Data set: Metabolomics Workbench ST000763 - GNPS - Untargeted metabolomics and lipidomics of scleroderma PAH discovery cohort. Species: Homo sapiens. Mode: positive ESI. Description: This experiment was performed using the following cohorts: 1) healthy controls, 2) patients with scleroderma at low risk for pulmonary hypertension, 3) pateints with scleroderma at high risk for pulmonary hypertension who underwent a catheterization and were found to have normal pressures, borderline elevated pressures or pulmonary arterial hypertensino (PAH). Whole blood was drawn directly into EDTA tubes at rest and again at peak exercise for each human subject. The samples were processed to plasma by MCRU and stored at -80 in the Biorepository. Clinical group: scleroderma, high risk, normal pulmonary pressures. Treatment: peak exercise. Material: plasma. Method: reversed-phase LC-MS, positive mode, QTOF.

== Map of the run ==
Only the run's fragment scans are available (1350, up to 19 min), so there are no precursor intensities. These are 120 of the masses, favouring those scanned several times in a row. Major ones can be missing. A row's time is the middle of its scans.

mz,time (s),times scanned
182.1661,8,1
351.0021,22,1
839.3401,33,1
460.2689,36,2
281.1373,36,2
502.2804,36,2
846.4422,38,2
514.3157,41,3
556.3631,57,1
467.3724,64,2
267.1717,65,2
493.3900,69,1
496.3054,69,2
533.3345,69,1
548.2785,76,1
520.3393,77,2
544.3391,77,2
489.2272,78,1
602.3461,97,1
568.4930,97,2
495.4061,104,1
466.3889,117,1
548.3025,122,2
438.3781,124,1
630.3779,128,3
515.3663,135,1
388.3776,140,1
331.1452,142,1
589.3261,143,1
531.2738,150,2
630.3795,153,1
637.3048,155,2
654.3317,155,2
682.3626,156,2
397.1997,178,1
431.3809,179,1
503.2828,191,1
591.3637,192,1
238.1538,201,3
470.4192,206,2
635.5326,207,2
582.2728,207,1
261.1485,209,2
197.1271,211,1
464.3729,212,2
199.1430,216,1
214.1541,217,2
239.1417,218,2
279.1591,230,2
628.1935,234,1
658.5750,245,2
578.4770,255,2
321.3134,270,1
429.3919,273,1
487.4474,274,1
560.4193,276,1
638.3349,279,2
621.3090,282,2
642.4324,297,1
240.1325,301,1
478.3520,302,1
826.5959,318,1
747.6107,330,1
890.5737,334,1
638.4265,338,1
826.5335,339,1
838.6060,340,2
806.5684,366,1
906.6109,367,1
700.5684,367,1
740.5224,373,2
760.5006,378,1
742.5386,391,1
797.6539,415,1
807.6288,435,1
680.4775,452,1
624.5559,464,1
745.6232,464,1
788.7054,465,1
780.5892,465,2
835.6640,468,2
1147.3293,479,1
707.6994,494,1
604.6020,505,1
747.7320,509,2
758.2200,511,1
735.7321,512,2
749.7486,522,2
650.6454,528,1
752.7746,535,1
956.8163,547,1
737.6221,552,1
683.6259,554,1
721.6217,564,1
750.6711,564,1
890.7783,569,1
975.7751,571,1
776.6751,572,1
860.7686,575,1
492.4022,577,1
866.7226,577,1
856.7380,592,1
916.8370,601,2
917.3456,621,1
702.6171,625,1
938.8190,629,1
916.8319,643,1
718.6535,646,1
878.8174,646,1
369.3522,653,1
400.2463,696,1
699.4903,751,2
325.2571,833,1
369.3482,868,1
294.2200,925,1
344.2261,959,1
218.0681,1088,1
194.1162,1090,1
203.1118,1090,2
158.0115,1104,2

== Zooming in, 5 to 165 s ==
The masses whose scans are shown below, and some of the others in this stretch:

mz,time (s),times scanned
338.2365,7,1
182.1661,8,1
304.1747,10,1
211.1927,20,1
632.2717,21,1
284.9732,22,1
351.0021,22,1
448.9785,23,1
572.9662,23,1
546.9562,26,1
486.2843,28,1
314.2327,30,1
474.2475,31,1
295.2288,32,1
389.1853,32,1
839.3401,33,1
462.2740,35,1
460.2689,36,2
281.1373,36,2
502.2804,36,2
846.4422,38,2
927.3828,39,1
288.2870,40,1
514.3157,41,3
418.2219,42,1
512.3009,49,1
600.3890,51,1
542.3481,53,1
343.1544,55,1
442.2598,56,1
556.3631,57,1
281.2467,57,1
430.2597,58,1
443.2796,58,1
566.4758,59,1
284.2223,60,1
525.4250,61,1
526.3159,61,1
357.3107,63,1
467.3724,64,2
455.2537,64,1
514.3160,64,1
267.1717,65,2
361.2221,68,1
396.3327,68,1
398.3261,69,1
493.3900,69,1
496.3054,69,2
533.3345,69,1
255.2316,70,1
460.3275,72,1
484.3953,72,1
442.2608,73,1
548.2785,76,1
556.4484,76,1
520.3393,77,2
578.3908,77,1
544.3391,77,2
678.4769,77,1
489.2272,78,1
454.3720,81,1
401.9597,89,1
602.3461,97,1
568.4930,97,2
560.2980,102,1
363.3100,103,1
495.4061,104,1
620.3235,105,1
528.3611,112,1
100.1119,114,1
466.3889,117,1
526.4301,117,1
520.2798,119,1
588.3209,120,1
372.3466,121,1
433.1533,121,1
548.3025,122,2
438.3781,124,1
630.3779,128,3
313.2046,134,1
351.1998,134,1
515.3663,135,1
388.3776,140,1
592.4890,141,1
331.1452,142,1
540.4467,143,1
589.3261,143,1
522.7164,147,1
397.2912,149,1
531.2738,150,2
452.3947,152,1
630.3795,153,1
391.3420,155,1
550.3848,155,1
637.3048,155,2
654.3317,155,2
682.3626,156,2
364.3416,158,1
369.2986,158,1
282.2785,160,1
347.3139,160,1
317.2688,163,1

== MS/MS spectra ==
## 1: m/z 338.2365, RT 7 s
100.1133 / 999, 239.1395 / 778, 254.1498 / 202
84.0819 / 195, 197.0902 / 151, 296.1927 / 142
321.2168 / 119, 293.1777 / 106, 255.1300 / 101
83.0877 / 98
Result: Mass differences fit C2H7N to 293.1777. No confident formula. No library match.

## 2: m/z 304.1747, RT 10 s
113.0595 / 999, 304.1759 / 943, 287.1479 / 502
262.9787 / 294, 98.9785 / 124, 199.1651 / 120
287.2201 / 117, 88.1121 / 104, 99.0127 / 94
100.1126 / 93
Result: [M+NH4]+ of C14H22O6; a weak lead is C=C(C)C(=O)OCCOCCOCCOC(=O)C(=C)C or something close to it. Confidence 0.52.
Peak formulas, by exact mass:
  113.0595 C6H9O2+ loss of C8H17NO4
  287.1479 C14H23O6+ loss of NH3
  304.1759 precursor
Structure candidates for C14H22O6 [M+NH4]+, most likely first:
  C=C(C)C(=O)OCCOCCOCCOC(=O)C(=C)C 0.41
  something else 0.59

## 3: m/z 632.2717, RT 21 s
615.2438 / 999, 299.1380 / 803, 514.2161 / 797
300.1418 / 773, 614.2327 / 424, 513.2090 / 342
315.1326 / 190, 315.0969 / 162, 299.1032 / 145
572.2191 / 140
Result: Best ion formula, uncertain: C33H38N5O8+. Another ion of the same compound would help confirm this. Confidence 0.64.
Peak formulas, by exact mass:
  299.1032 C16H15N2O4+
  299.1380 C17H19N2O3+
  315.0969 C16H15N2O5+
  315.1326 C17H19N2O4+
  513.2090 C26H31N3O8+•
  514.2161 C26H32N3O8+ loss of C7H6N2
  614.2327 C33H34N4O8+•
  615.2438 C33H35N4O8+ loss of NH3

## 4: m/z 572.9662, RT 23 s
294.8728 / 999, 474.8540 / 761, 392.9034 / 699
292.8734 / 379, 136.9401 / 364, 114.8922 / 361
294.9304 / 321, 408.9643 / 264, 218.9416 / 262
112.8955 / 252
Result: Reads as inorganic or metal-containing ion. Confidence 0.80.

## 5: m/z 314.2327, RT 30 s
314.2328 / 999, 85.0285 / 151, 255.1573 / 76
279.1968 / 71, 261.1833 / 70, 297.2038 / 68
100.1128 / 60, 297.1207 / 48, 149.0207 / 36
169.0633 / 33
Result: acylcarnitine; CAR 10:1; C17H31NO4; [M+H]+.
Peak formulas, by exact mass:
  85.0285 C4H5O2+
  100.1128 C6H14N+
  255.1573 C14H23O4+ loss of C3H9N
  261.1833 C17H25O2+ loss of 2 H2O + NH3
  279.1968 C17H27O3+ loss of H2O + NH3
  297.2038 C17H29O4+ loss of NH3
  314.2328 precursor

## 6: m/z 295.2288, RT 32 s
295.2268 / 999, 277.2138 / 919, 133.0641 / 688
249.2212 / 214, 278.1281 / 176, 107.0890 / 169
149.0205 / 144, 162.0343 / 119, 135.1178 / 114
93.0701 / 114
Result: Low-mass fragments fit 93.0701 C7H9+. No confident formula. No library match.

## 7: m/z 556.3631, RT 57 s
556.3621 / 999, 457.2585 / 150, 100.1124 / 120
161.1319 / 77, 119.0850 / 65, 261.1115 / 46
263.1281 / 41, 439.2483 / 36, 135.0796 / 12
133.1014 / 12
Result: Tentative formulas, best first: C33H50NO6+ 0.86. Assuming C33H50NO6+: assigned ions: 457.2585 C27H37O6+, 439.2483 C27H35O5+, 263.1281 C15H19O4+, 261.1115 C15H17O4+, 161.1319 C12H17+, 135.0796 C9H11O+, 133.1014 C10H13+, 119.0850 C9H11+, 100.1124 C6H14N+. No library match.

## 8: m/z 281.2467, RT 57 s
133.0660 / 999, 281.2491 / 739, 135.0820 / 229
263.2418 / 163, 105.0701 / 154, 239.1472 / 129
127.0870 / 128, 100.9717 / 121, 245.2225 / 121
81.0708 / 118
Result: Composition C18H33O2+; not identified further. This scan alone may not settle the call.

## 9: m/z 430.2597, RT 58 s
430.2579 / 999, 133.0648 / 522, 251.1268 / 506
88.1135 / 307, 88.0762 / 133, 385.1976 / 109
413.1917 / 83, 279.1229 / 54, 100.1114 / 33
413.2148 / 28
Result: Low-mass fragments fit 100.1114 C6H14N+, 88.0762 C4H10NO+. No confident formula. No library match.

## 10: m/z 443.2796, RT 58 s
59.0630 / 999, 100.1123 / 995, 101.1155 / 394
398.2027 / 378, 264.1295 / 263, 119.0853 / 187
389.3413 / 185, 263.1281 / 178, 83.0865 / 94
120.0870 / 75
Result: Low-mass fragments fit 119.0853 C9H11+, 100.1123 C6H14N+, 83.0865 C6H11+. No confident formula. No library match.

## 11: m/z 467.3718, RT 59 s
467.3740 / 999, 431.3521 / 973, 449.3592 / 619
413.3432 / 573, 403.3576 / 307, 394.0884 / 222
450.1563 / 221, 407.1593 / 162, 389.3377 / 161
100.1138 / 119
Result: Best ion formula, uncertain: C28H51O5+. This scan alone may not settle the call. Confidence 0.77.
Peak formulas, by exact mass:
  403.3576 C27H47O2+ loss of CH2O2 + H2O
  413.3432 C28H45O2+ loss of 3 H2O
  431.3521 C28H47O3+ loss of 2 H2O
  449.3592 C28H49O4+ loss of H2O
  467.3740 precursor

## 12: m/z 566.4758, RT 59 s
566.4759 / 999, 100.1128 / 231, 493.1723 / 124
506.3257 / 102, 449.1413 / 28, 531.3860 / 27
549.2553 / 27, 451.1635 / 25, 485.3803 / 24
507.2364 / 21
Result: Low-mass fragments fit 100.1128 C6H14N+. No confident formula. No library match.

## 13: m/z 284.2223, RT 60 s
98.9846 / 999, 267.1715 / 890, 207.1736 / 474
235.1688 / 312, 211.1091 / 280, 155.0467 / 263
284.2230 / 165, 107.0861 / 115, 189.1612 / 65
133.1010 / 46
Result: Composition C16H30NO3+; not identified further. This scan alone may not settle the call. Much of the strong signal is not assigned to this ion.

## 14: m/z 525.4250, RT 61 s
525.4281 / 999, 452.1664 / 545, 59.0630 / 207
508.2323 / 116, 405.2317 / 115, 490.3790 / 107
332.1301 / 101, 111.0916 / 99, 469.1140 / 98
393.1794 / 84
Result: Low-mass fragments fit 111.0916 C6H11N2+. No confident formula. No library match.

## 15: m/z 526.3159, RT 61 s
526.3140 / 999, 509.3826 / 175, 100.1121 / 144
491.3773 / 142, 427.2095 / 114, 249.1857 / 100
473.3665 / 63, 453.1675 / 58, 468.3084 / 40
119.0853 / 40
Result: Low-mass fragments fit 119.0853 C9H11+, 100.1121 C6H14N+. No confident formula. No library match.

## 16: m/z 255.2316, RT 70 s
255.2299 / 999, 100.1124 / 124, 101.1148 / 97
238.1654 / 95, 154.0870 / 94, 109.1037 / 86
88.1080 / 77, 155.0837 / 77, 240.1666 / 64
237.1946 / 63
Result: Best ion formula, uncertain: C16H31O2+.

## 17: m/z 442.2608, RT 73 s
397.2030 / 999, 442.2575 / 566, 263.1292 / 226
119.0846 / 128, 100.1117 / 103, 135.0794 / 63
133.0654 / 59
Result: Mass differences fit C2H7N to 397.2030. Low-mass fragments fit 119.0846 C9H11+, 100.1117 C6H14N+. No confident formula. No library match.

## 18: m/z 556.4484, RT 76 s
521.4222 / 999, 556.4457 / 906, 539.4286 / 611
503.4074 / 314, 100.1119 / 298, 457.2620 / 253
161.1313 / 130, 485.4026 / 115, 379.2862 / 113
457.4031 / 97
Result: Low-mass fragments fit 100.1119 C6H14N+. No confident formula. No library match.

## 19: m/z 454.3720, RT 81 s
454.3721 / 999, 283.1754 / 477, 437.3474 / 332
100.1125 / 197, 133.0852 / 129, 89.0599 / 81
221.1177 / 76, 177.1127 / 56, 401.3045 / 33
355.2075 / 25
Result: Composition C23H52NO7+; not identified further. Confidence 1.00.
Peak formulas, by exact mass:
  89.0599 C4H9O2+
  133.0852 C6H13O3+
  177.1127 C8H17O4+
  283.1754 C12H27O7+ loss of C11H25N
  437.3474 C23H49O7+ loss of NH3
  454.3721 precursor

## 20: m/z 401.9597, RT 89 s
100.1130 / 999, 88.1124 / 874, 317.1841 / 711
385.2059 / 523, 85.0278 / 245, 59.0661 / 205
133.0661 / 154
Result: Low-mass fragments fit 100.1130 C6H14N+, 88.1124 C5H14N+, 85.0278 C4H5O2+. No confident formula. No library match.

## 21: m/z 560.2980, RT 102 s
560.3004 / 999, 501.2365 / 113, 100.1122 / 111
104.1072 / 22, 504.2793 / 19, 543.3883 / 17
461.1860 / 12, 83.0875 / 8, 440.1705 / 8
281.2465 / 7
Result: Low-mass fragments fit 104.1072 C5H14NO+, 100.1122 C6H14N+. No confident formula. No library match.

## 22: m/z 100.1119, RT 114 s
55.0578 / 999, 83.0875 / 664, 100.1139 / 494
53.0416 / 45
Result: Composition C6H14N+; not identified further. This scan alone may not settle the call.

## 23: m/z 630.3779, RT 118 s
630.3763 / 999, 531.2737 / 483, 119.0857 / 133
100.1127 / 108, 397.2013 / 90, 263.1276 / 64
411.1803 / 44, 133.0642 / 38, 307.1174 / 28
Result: Low-mass fragments fit 119.0857 C9H11+, 100.1127 C6H14N+. Tentative formulas, best first: C39H52NO6+ 0.16; C32H57NO9P+ 0.14. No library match.

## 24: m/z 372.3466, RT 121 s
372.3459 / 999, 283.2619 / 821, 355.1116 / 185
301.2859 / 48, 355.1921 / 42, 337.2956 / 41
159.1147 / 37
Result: [M]+ of C22H46NO3; a weak lead is 2-hexadecanoyloxyethyl-(2-hydroxyethyl)-dimethylazanium, CCCCCCCCCCCCCCCC(=O)OCC[N+](C)(C)CCO or something close to it. This scan alone may not settle the call. Confidence 0.64.
Peak formulas, by exact mass:
  283.2619 C18H35O2+ loss of C4H11NO
  372.3459 precursor

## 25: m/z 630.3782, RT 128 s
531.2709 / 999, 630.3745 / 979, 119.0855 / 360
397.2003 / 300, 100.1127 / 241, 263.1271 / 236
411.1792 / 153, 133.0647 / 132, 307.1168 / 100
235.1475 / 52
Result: Low-mass fragments fit 119.0855 C9H11+, 100.1127 C6H14N+. Tentative formulas, best first: C39H52NO6+ 0.14; C32H57NO9P+ 0.08. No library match.

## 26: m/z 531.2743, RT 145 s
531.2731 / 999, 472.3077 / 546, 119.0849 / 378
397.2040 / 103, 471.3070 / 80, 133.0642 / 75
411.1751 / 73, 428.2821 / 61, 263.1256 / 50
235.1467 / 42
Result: Low-mass fragments fit 119.0849 C9H11+. No confident formula. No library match.

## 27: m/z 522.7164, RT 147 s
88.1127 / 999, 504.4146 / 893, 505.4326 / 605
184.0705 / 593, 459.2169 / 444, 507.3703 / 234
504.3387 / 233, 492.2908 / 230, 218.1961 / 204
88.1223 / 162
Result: Low-mass fragments fit 88.1127 C5H14N+. No confident formula. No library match.

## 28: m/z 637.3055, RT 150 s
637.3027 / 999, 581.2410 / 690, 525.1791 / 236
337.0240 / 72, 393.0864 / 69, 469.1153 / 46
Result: Best ion formula, uncertain: C33H51O8P2+. Another ion of the same compound would help confirm this. Confidence 0.76.
Peak formulas, by exact mass:
  393.0864 C15H23O8P2+
  469.1153 C21H27O8P2+ loss of C12H24
  525.1791 C25H35O8P2+ loss of C8H16
  581.2410 C29H43O8P2+ loss of C4H8
  637.3027 precursor

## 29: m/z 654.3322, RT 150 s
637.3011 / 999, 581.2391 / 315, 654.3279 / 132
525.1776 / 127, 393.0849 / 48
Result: [M+NH4]+ of C33H50O8P2; best candidate, uncertain: CC(C)(C)c1ccc(OP2(=O)OCC3(CO2)COP(=O)(Oc2ccc(C(C)(C)C)cc2C(C)(C)C)OC3)c(C(C)(C)C)c1. Confidence 0.63.
Peak formulas, by exact mass:
  393.0849 C15H23O8P2+
  525.1776 C25H35O8P2+ loss of C8H19N
  581.2391 C29H43O8P2+ loss of C4H11N
  637.3011 C33H51O8P2+ loss of NH3
  654.3279 precursor
Structure candidates for C33H50O8P2 [M+NH4]+, most likely first:
  CC(C)(C)c1ccc(OP2(=O)OCC3(CO2)COP(=O)(Oc2ccc(C(C)(C)C)cc2C(C)(C)C)OC3)c(C(C)(C)C)c1 0.63
  something else 0.37

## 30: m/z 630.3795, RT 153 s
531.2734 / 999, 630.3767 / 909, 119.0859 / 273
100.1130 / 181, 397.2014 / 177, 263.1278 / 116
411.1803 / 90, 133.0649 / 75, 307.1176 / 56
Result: Low-mass fragments fit 119.0859 C9H11+, 100.1130 C6H14N+. Tentative formulas, best first: C39H52NO6+ 0.31. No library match.

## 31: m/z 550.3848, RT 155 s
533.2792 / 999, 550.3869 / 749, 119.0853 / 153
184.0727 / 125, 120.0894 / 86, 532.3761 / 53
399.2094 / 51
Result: Composition C28H57NO7P+; not identified further.

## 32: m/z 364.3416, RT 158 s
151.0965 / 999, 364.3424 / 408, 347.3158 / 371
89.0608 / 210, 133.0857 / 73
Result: [M+NH4]+ of C20H42O4; probably 2-[2-(2-tetradecoxyethoxy)ethoxy]ethanol, CCCCCCCCCCCCCCOCCOCCOCCO or a near isomer. Confidence 0.72.
Peak formulas, by exact mass:
  151.0965 C6H15O4+
  347.3158 C20H43O4+ loss of NH3
  364.3424 precursor

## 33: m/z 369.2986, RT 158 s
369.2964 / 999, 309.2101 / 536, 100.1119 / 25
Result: Appears at about the same time as scan 32, and together they fit one molecule, C20H42O4, as [M+NH4]+ there and [M+Na]+ here. The ion is then C20H42NaO4+.

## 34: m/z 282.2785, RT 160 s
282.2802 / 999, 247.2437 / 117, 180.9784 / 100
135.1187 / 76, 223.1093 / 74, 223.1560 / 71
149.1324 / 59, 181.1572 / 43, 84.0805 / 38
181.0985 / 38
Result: Best ion formula, uncertain: C18H36NO+.

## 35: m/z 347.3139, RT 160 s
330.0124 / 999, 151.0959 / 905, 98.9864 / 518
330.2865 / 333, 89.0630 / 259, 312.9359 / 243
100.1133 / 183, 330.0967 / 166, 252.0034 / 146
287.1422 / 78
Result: Elutes with scan 32, and the two masses fit one molecule, C20H42O4, as [M+NH4]+ there and [M+H]+ here. So this ion is probably C20H43O4+.

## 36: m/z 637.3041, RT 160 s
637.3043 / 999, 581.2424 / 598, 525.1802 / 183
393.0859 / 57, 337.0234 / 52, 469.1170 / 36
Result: Comes out with scan 29, and together they fit one molecule, C33H50O8P2, as [M+NH4]+ there and [M+H]+ here. The ion is then C33H51O8P2+.
Peak formulas, by exact mass:
  393.0859 C15H23O8P2+
  469.1170 C21H27O8P2+ loss of C12H24
  525.1802 C25H35O8P2+ loss of C8H16
  581.2424 C29H43O8P2+ loss of C4H8
  637.3043 precursor

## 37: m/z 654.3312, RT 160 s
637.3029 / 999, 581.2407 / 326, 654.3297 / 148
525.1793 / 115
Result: [M+NH4]+ of C33H50O8P2; best candidate, uncertain: CC(C)(C)c1ccc(OP2(=O)OCC3(CO2)COP(=O)(Oc2ccc(C(C)(C)C)cc2C(C)(C)C)OC3)c(C(C)(C)C)c1. Confidence 0.63.
Peak formulas, by exact mass:
  525.1793 C25H35O8P2+ loss of C8H19N
  581.2407 C29H43O8P2+ loss of C4H11N
  637.3029 C33H51O8P2+ loss of NH3
  654.3297 precursor
Structure candidates for C33H50O8P2 [M+NH4]+, most likely first:
  CC(C)(C)c1ccc(OP2(=O)OCC3(CO2)COP(=O)(Oc2ccc(C(C)(C)C)cc2C(C)(C)C)OC3)c(C(C)(C)C)c1 0.63
  something else 0.37

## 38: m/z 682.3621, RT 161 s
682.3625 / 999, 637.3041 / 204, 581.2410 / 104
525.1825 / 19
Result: Mass differences fit C2H7N to 637.3041. Tentative formulas, best first: C31H56NO15+ 0.29. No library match.

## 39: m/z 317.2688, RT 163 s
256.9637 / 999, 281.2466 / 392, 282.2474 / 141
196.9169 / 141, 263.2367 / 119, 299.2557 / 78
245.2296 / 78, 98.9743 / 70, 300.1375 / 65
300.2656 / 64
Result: Best ion formula, uncertain: C18H37O4+.

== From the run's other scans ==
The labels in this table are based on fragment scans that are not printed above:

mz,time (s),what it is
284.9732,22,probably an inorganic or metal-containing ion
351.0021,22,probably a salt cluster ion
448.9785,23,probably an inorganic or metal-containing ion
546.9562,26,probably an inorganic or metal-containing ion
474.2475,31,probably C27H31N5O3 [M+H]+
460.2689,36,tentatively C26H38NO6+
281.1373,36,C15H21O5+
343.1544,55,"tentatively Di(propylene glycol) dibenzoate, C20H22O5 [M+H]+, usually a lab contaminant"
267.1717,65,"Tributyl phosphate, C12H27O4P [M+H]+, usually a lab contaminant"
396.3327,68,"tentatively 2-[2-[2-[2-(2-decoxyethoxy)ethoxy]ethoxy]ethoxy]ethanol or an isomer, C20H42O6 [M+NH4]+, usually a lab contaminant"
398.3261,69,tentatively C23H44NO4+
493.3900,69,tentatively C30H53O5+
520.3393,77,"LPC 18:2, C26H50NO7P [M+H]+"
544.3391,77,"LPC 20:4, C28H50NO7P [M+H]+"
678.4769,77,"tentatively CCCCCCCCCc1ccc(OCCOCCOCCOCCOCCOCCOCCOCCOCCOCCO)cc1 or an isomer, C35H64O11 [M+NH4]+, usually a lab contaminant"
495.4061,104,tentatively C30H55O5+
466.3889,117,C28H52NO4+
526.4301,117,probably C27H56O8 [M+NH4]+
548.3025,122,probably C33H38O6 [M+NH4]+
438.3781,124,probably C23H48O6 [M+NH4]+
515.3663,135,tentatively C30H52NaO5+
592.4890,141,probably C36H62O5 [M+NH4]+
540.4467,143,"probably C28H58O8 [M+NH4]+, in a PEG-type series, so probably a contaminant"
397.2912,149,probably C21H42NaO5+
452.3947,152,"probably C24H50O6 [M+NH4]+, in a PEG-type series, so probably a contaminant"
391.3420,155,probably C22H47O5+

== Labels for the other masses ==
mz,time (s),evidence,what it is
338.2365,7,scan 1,not assigned
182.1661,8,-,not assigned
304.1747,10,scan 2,"tentatively C=C(C)C(=O)OCCOCCOCCOC(=O)C(=C)C or an isomer, C14H22O6 [M+NH4]+, usually a lab contaminant"
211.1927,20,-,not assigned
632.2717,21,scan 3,tentatively C33H38N5O8+
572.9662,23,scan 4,probably an inorganic or metal-containing ion
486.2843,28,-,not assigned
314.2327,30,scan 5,"CAR 10:1, C17H31NO4 [M+H]+"
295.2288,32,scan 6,not assigned
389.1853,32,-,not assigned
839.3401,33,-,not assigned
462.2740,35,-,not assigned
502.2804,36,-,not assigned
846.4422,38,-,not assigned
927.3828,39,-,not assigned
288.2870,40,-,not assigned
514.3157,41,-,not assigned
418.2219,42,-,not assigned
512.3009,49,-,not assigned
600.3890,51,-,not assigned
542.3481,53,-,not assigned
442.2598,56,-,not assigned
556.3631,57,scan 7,not assigned
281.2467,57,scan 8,probably C18H33O2+
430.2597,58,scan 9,not assigned
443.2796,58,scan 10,not assigned
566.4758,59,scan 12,not assigned
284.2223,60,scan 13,probably C16H30NO3+ (the spectrum may be mixed)
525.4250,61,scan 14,not assigned
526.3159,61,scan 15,not assigned
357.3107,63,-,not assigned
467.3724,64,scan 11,tentatively C28H51O5+
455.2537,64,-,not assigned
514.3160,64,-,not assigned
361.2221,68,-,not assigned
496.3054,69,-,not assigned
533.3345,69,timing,"probably [2M+H]+ of the molecule that gives 267.1717 (Tributyl phosphate), usually a lab contaminant"
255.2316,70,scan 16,tentatively C16H31O2+
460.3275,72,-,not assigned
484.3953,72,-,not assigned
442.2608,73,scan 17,not assigned
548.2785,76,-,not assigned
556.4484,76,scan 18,not assigned
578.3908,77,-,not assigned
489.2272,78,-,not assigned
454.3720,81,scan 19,C23H52NO7+
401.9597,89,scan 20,not assigned
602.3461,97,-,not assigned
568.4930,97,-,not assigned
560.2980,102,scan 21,not assigned
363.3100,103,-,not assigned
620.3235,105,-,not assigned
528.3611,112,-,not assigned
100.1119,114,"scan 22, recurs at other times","probably C6H14N+ (perhaps background, or a peak's tail)"
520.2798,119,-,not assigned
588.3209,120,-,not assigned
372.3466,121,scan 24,"tentatively 2-hexadecanoyloxyethyl-(2-hydroxyethyl)-dimethylazanium or an isomer, C22H46NO3 [M]+"
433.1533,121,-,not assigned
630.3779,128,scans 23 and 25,not assigned
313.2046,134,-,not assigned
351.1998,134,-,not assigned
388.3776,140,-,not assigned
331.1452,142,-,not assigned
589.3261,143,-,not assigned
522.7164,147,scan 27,not assigned
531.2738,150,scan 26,not assigned
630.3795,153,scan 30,not assigned
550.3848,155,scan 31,probably C28H57NO7P+
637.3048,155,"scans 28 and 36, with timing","probably [M+H]+ of the molecule that gives 654.3317 (C33H50O8P2), usually a lab contaminant"
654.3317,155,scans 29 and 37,"tentatively CC(C)(C)c1ccc(OP2(=O)OCC3(CO2)COP(=O)(Oc2ccc(C(C)(C)C)cc2C(C)(C)C)OC3)c(C(C)(C)C)c1, C33H50O8P2 [M+NH4]+, usually a lab contaminant"
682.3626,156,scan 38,not assigned
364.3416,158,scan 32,"likely 2-[2-(2-tetradecoxyethoxy)ethoxy]ethanol or an isomer, C20H42O4 [M+NH4]+, usually a lab contaminant"
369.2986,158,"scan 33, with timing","probably [M+Na]+ of the molecule that gives 364.3416 (likely 2-[2-(2-tetradecoxyethoxy)ethoxy]ethanol or an isomer), usually a lab contaminant"
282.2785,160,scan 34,tentatively C18H36NO+
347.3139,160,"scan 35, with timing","probably [M+H]+ of the molecule that gives 364.3416 (likely 2-[2-(2-tetradecoxyethoxy)ethoxy]ethanol or an isomer), usually a lab contaminant"
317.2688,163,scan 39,tentatively C18H37O4+

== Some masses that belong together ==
- At 65 s, 2 masses probably come from one molecule, Tributyl phosphate (C12H27O4P), usually a lab contaminant: 267.1717 [M+H]+ and 533.3345 [2M+H]+.
- At 155 s, 2 masses probably come from one molecule, tentatively CC(C)(C)c1ccc(OP2(=O)OCC3(CO2)COP(=O)(Oc2ccc(C(C)(C)C)cc2C(C)(C)C)OC3)c(C(C)(C)C)c1 (C33H50O8P2), usually a lab contaminant: 654.3317 [M+NH4]+ and 637.3048 [M+H]+.
- At 158 s, 3 masses probably come from one molecule, likely 2-[2-(2-tetradecoxyethoxy)ethoxy]ethanol or an isomer (C20H42O4), usually a lab contaminant: 364.3416 [M+NH4]+, 347.3139 [M+H]+ and 369.2986 [M+Na]+.